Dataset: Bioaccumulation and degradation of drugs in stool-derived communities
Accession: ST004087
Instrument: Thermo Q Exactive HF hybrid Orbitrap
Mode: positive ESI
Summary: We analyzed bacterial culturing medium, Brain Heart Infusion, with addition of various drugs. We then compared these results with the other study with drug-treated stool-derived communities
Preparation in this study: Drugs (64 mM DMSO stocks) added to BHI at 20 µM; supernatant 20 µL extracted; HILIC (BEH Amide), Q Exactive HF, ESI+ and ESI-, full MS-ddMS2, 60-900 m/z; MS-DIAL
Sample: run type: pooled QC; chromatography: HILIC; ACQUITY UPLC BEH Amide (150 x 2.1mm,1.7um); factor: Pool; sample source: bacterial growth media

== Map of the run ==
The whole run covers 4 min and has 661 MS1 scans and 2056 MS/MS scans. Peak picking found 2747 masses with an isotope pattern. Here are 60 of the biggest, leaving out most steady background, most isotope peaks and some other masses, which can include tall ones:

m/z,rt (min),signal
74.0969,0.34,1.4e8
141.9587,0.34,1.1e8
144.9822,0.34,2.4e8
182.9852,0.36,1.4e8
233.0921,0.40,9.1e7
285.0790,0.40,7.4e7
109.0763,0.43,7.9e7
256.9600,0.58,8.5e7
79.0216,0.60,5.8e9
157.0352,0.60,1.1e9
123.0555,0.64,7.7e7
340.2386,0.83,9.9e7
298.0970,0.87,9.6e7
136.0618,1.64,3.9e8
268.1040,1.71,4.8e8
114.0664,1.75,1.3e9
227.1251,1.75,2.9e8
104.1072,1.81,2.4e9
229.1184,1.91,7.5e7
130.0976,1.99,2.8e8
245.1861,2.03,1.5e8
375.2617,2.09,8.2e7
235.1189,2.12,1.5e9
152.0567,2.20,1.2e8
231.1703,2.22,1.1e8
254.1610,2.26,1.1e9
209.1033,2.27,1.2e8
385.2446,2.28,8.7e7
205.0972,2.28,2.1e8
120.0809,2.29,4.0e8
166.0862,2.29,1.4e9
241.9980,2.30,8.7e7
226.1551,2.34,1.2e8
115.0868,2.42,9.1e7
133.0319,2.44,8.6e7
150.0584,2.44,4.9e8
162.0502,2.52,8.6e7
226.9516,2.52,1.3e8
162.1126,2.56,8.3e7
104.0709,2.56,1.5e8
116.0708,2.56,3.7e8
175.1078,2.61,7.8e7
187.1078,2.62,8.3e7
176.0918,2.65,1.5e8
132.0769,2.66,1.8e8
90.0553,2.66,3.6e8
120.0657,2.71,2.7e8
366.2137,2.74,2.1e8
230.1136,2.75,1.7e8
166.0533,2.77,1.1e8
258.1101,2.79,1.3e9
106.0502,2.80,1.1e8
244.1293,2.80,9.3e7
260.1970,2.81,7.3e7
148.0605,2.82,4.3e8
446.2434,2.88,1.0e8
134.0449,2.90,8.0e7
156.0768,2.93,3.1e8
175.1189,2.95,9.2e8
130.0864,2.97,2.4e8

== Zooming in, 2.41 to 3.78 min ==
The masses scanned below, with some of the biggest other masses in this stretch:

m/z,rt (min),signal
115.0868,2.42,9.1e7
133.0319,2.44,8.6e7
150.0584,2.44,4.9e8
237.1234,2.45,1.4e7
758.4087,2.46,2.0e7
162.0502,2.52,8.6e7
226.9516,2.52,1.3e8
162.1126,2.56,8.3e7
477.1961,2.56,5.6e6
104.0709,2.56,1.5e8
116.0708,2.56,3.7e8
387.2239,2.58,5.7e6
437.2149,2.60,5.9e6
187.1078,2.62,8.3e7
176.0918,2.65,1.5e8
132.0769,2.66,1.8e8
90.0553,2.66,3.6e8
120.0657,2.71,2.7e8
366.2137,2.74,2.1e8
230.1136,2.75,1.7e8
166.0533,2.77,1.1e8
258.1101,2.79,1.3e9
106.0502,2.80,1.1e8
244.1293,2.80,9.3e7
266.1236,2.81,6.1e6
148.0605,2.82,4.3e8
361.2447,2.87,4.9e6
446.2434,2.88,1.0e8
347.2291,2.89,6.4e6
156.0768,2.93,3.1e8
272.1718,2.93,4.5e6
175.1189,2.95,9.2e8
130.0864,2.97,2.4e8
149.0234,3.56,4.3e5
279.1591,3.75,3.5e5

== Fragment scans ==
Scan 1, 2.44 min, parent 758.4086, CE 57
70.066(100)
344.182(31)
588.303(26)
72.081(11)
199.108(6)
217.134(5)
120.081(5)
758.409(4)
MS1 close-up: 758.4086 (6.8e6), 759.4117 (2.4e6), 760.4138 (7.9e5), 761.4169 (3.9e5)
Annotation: C37H56N7O10+; most likely C37H55N7O10 as [M+H]+. No structure assigned. (p = 0.96).
Peak assignments:
70.066 = C4H8N+
72.081 = C4H10N+
120.081 = C8H10N+
199.108 = C9H15N2O3+
217.134 = C13H17N2O+
344.182 = C15H26N3O6+
588.303 = C29H42N5O8+
758.409 = C37H56N7O10+ (precursor)
Candidates for C37H55N7O10 [M+H]+, with the chance of each:
CC(NC(=O)C(N)C(C)C)C(=O)N1CCCC1C(=O)NC(Cc1ccccc1)C(=O)N1CCCC1C(=O)NC(CCC(=O)O)C(=O)NC(C(=O)O)C(C)C (in silico), p=19%
something else, p=81%

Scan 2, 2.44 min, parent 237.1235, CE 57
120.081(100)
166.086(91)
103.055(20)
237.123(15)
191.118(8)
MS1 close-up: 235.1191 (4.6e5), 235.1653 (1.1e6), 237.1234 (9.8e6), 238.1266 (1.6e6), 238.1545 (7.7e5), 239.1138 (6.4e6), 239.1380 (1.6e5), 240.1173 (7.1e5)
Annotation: C12H17N2O3+; most likely C12H16N2O3 as [M+H]+. No structure assigned. (p = 0.99). Likely class: Carboxylic acids and derivatives.
Peak assignments:
103.055 = C8H7+
120.081 = C8H10N+
166.086 = C9H12NO2+ loss of C3H5NO
191.118 = C11H15N2O+ loss of CH2O2
237.123 = C12H17N2O3+ (precursor)
Candidates for C12H16N2O3 [M+H]+, with the chance of each:
Ala-phe, CC(N)C(=O)NC(Cc1ccccc1)C(=O)O, p=31%
something else, p=69%

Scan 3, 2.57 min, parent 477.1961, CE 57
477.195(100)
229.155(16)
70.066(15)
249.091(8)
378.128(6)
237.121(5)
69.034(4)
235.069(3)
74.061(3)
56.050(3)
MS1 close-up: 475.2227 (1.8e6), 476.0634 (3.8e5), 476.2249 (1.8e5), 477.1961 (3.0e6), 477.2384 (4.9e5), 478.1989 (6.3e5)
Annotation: C20H30N4NaO8+; most likely C20H30N4O8 as [M+Na]+. No structure assigned. (p = 0.91).
Peak assignments:
56.050 = C3H6N+
69.034 = C4H5O+
70.066 = C4H8N+
74.061 = C3H8NO+
229.155 = C11H21N2O3+
235.069 = C9H12N2NaO4+
249.091 = C17H13O2+
378.128 = C15H21N3NaO7+ loss of C5H9NO
477.195 = C20H30N4NaO8+ (precursor)
Candidates for C20H30N4O8 [M+Na]+, with the chance of each:
CC(C)C(NC(=O)C1CCCN1C(=O)C(CCC(=O)O)NC(=O)C1CCC(=O)N1)C(=O)O (in silico), p=12%
something else, p=88%

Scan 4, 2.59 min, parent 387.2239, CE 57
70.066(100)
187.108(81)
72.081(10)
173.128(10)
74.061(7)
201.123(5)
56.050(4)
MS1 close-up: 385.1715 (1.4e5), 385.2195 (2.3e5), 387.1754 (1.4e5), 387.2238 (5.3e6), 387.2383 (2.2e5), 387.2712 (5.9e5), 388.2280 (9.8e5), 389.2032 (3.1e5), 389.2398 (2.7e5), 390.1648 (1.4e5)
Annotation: C17H31N4O6+; most likely C17H30N4O6 as [M+H]+. No structure assigned. (p = 0.99).
Peak assignments:
56.050 = C3H6N+
70.066 = C4H8N+
72.081 = C4H10N+
74.061 = C3H8NO+
173.128 = C8H17N2O2+
187.108 = C8H15N2O3+
201.123 = C9H17N2O3+
Candidates for C17H30N4O6 [M+H]+, with the chance of each:
CC(NC(=O)C1CCCN1C(=O)C(NC(=O)C(N)C(C)O)C(C)C)C(=O)O (in silico), p=21%
something else, p=79%

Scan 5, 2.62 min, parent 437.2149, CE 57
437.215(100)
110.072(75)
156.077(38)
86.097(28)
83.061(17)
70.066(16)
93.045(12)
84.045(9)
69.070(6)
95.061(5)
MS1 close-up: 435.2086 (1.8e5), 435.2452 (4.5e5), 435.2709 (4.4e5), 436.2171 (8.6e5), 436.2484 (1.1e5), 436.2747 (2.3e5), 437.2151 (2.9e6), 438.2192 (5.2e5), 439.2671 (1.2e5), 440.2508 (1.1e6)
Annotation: Ion formula C19H29N6O6+; adduct and structure open. (p = 0.96). Likely class: Polypeptides.
Peak assignments:
69.070 = C5H9+
70.066 = C4H8N+
83.061 = C4H7N2+
84.045 = C4H6NO+
86.097 = C5H12N+
93.045 = C5H5N2+
95.061 = C5H7N2+
110.072 = C5H8N3+
156.077 = C6H10N3O2+
437.215 = C19H29N6O6+ (precursor)

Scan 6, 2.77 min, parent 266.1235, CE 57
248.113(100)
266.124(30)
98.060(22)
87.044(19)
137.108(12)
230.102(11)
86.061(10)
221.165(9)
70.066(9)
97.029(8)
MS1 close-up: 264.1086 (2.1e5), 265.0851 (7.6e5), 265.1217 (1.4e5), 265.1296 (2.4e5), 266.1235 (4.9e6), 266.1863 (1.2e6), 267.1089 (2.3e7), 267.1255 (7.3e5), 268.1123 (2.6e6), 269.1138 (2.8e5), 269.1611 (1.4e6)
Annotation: C10H20NO7+; most likely C10H19NO7 as [M+H]+. No structure assigned. (p = 0.98). Likely class: Carboxylic acids and derivatives.
Peak assignments:
70.066 = C4H8N+
86.061 = C4H8NO+
87.044 = C4H7O2+
97.029 = C5H5O2+
98.060 = C5H8NO+
230.102 = C10H16NO5+ loss of 2 H2O
248.113 = C10H18NO6+ loss of H2O
266.124 = C10H20NO7+ (precursor)
Candidates for C10H19NO7 [M+H]+, with the chance of each:
1-[(3-carboxypropyl)amino]-1-deoxy-fructofuranose, O=C(O)CCCNCC1(O)OC(CO)C(O)C1O, p=30%
O=C(O)CCCNCC1(O)OCC(O)C(O)C1O, p=9%
O=C(O)CCCNC1C(O)OC(CO)C(O)C1O, p=6%
O=C(O)CCCNCC(=O)C(O)C(O)C(O)CO, p=4%
O=C(O)CCCNCC1OC(O)(CO)C(O)C1O, p=3%
something else, p=48%

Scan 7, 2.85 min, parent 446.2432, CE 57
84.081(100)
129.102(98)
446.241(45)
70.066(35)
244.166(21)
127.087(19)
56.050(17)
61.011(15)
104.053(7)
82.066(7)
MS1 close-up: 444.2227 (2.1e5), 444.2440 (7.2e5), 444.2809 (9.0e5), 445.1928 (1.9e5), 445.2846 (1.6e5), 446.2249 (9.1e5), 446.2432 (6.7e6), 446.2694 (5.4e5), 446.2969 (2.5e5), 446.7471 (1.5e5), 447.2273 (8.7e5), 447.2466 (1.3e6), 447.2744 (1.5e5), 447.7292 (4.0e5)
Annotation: C19H36N5O5S+; most likely C19H35N5O5S as [M+H]+. No structure assigned. (p = 1.00).
Peak assignments:
56.050 = C3H6N+
61.011 = C2H5S+
70.066 = C4H8N+
82.066 = C5H8N+
84.081 = C5H10N+
104.053 = C4H10NS+
127.087 = C6H11N2O+
129.102 = C6H13N2O+
244.166 = C11H22N3O3+
446.241 = C19H36N5O5S+ (precursor)
Candidates for C19H35N5O5S [M+H]+, with the chance of each:
CSCCC(NC(=O)C(C)N)C(=O)NC(CCCCN)C(=O)N1CCCC1C(=O)O (in silico), p=13%
something else, p=87%

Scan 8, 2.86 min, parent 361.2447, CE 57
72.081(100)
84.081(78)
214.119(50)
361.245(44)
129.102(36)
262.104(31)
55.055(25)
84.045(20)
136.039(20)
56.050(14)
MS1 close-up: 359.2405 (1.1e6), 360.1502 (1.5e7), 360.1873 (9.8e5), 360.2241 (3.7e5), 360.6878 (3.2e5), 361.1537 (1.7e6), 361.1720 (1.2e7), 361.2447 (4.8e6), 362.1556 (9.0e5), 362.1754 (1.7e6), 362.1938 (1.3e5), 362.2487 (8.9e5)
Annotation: C16H33N4O5+; most likely C16H32N4O5 as [M+H]+. No structure assigned. (p = 0.92).
Peak assignments:
55.055 = C4H7+
56.050 = C3H6N+
72.081 = C4H10N+
84.045 = C4H6NO+
84.081 = C5H10N+
129.102 = C6H13N2O+
136.039 = C7H6NO2+
214.119 = C9H16N3O3+
361.245 = C16H33N4O5+ (precursor)

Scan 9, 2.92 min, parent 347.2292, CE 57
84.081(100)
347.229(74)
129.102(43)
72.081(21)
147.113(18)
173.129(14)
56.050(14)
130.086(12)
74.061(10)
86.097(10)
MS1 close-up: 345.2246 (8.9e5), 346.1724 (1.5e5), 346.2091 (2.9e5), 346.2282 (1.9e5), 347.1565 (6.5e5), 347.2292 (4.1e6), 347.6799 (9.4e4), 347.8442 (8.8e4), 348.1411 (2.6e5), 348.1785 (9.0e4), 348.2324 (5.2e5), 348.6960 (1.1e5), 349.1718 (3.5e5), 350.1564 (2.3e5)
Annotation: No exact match. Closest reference: Lysyl-Isoleucine, CCC(C)C(NC(=O)C(N)CCCCN)C(=O)O ([M+H]+ 260.1969), shifted by +87.0320 (+C3H5NO2). 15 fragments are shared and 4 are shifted. Formula C15H30N4O5, [M+H]+. The scaffold is a hypothesis.
Peak assignments:
56.050 = C3H6N+
72.081 = C4H10N+
74.061 = C3H8NO+
84.081 = C5H10N+
86.097 = C5H12N+
129.102 = C6H13N2O+
130.086 = C6H12NO2+
147.113 = C6H15N2O2+
173.129 = C8H17N2O2+
347.229 = C15H31N4O5+ (precursor)

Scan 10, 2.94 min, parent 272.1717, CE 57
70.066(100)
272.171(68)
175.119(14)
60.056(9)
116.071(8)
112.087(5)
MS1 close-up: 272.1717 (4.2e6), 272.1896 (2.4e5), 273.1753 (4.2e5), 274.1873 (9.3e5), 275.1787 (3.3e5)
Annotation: C11H22N5O3+; most likely C11H21N5O3 as [M+H]+. No structure assigned. (p = 0.99).
Peak assignments:
70.066 = C4H8N+
112.087 = C5H10N3+
116.071 = C5H10NO2+
175.119 = C6H15N4O2+ loss of C5H7NO
272.171 = C11H22N5O3+ (precursor)
Candidates for C11H21N5O3 [M+H]+, with the chance of each:
NC(N)=NCCCC(N)C(=O)N1CCCC1C(=O)O, p=40%
Prolylarginine, N=C(N)NCCCC(NC(=O)C1CCCN1)C(=O)O, p=7%
something else, p=53%

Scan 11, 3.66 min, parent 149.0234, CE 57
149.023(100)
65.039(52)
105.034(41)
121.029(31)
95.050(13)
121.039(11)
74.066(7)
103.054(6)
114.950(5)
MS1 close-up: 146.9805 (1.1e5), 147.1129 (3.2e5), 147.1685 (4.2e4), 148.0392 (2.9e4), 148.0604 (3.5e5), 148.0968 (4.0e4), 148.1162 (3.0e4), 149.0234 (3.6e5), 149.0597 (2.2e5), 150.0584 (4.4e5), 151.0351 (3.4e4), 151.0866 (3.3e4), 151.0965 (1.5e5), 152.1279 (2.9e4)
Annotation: Ion formula C8H5O3+; adduct and structure open. May be an in-source fragment. (p = 1.00).
Peak assignments:
65.039 = C5H5+ loss of C3O3
105.034 = C7H5O+ loss of CO2
121.029 = C7H5O2+ loss of CO
149.023 = C8H5O3+ (precursor)

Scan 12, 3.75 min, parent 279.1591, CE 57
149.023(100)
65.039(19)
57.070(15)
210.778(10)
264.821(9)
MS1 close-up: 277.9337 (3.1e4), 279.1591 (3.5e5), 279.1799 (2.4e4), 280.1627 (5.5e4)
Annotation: Ion formula C16H23O4+; adduct and structure open. (p = 1.00). Likely class: Benzene and substituted derivatives.
Peak assignments:
57.070 = C4H9+
65.039 = C5H5+
149.023 = C8H5O3+
Candidates for C16H22O4 [M+H]+, with the chance of each:
O=C1CCC2(CC1)OOC1(O2)C2CC3CC(C2)CC1C3, p=35%
Dibutyl phthalate, CCCCOC(=O)c1ccccc1C(=O)OCCCC, p=22%
Diisobutyl phthalate, CC(C)COC(=O)c1ccccc1C(=O)OCC(C)C, p=12%
something else, p=31%

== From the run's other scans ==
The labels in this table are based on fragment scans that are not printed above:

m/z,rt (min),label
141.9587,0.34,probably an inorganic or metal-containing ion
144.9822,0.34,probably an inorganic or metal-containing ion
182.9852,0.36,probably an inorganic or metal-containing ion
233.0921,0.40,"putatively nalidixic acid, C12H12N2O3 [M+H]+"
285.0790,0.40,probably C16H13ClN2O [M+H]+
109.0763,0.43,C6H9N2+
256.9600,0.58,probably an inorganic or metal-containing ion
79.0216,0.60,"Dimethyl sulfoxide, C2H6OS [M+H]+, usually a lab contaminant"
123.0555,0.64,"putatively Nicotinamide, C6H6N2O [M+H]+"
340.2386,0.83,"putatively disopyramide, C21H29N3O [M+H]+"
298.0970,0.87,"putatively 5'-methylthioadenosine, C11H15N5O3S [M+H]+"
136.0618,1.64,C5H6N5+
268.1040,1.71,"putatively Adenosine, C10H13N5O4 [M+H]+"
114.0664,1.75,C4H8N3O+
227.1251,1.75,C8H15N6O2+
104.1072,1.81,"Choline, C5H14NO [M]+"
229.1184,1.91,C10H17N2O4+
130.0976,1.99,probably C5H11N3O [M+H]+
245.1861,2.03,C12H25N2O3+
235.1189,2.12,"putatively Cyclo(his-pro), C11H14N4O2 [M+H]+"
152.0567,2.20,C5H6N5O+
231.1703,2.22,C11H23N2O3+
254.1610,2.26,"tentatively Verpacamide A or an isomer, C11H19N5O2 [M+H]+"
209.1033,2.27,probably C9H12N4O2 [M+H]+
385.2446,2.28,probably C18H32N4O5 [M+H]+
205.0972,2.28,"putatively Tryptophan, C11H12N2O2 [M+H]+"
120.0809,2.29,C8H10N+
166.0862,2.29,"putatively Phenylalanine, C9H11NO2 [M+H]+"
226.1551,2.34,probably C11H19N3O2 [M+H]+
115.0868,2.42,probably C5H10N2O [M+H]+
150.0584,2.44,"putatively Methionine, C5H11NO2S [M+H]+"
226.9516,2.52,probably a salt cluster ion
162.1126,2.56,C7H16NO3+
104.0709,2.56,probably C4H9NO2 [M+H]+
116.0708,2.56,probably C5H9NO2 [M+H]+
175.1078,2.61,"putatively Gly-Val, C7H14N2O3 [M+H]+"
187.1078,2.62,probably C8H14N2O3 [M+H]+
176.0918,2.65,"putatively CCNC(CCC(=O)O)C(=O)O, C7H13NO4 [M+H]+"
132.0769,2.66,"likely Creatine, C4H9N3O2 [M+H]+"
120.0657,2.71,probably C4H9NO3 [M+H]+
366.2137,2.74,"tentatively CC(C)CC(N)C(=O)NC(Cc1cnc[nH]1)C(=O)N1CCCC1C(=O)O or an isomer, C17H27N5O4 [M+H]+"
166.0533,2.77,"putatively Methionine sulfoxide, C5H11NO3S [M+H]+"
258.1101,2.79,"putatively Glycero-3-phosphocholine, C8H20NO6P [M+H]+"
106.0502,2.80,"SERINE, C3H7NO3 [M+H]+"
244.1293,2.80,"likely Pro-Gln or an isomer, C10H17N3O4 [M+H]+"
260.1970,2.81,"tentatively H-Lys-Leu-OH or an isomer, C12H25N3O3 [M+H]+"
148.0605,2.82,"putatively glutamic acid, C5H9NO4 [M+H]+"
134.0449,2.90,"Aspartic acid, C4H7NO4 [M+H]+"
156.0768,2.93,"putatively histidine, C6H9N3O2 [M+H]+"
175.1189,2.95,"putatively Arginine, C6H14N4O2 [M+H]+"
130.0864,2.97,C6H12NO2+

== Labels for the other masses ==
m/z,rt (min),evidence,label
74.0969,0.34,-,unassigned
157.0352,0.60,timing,"probably [2M+H]+ of the molecule that gives 79.0216 (Dimethyl sulfoxide), usually a lab contaminant"
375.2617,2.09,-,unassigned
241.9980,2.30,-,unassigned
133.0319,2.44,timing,probably [M+H-NH3]+ of the molecule that gives 150.0584 (putatively Methionine)
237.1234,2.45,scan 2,probably C12H16N2O3 [M+H]+
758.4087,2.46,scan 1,probably C37H55N7O10 [M+H]+
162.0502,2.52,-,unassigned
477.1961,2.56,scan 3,probably C20H30N4O8 [M+Na]+
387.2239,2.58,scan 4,probably C17H30N4O6 [M+H]+
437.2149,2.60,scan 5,C19H29N6O6+
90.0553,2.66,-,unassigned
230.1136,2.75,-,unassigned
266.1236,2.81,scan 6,probably C10H19NO7 [M+H]+
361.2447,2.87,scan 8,probably C16H32N4O5 [M+H]+
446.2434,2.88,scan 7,probably C19H35N5O5S [M+H]+
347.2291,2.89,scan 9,probably C15H30N4O5 [M+H]+
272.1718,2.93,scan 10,probably C11H21N5O3 [M+H]+
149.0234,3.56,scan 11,C8H5O3+
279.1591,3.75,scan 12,C16H23O4+

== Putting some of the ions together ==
- At 0.60 min, 2 masses probably come from one molecule, Dimethyl sulfoxide (C2H6OS), usually a lab contaminant: 79.0216 [M+H]+ and 157.0352 [2M+H]+.
- At 2.44 min, 2 masses probably come from one molecule, putatively Methionine (C5H11NO2S): 150.0584 [M+H]+ and 133.0319 [M+H-NH3]+.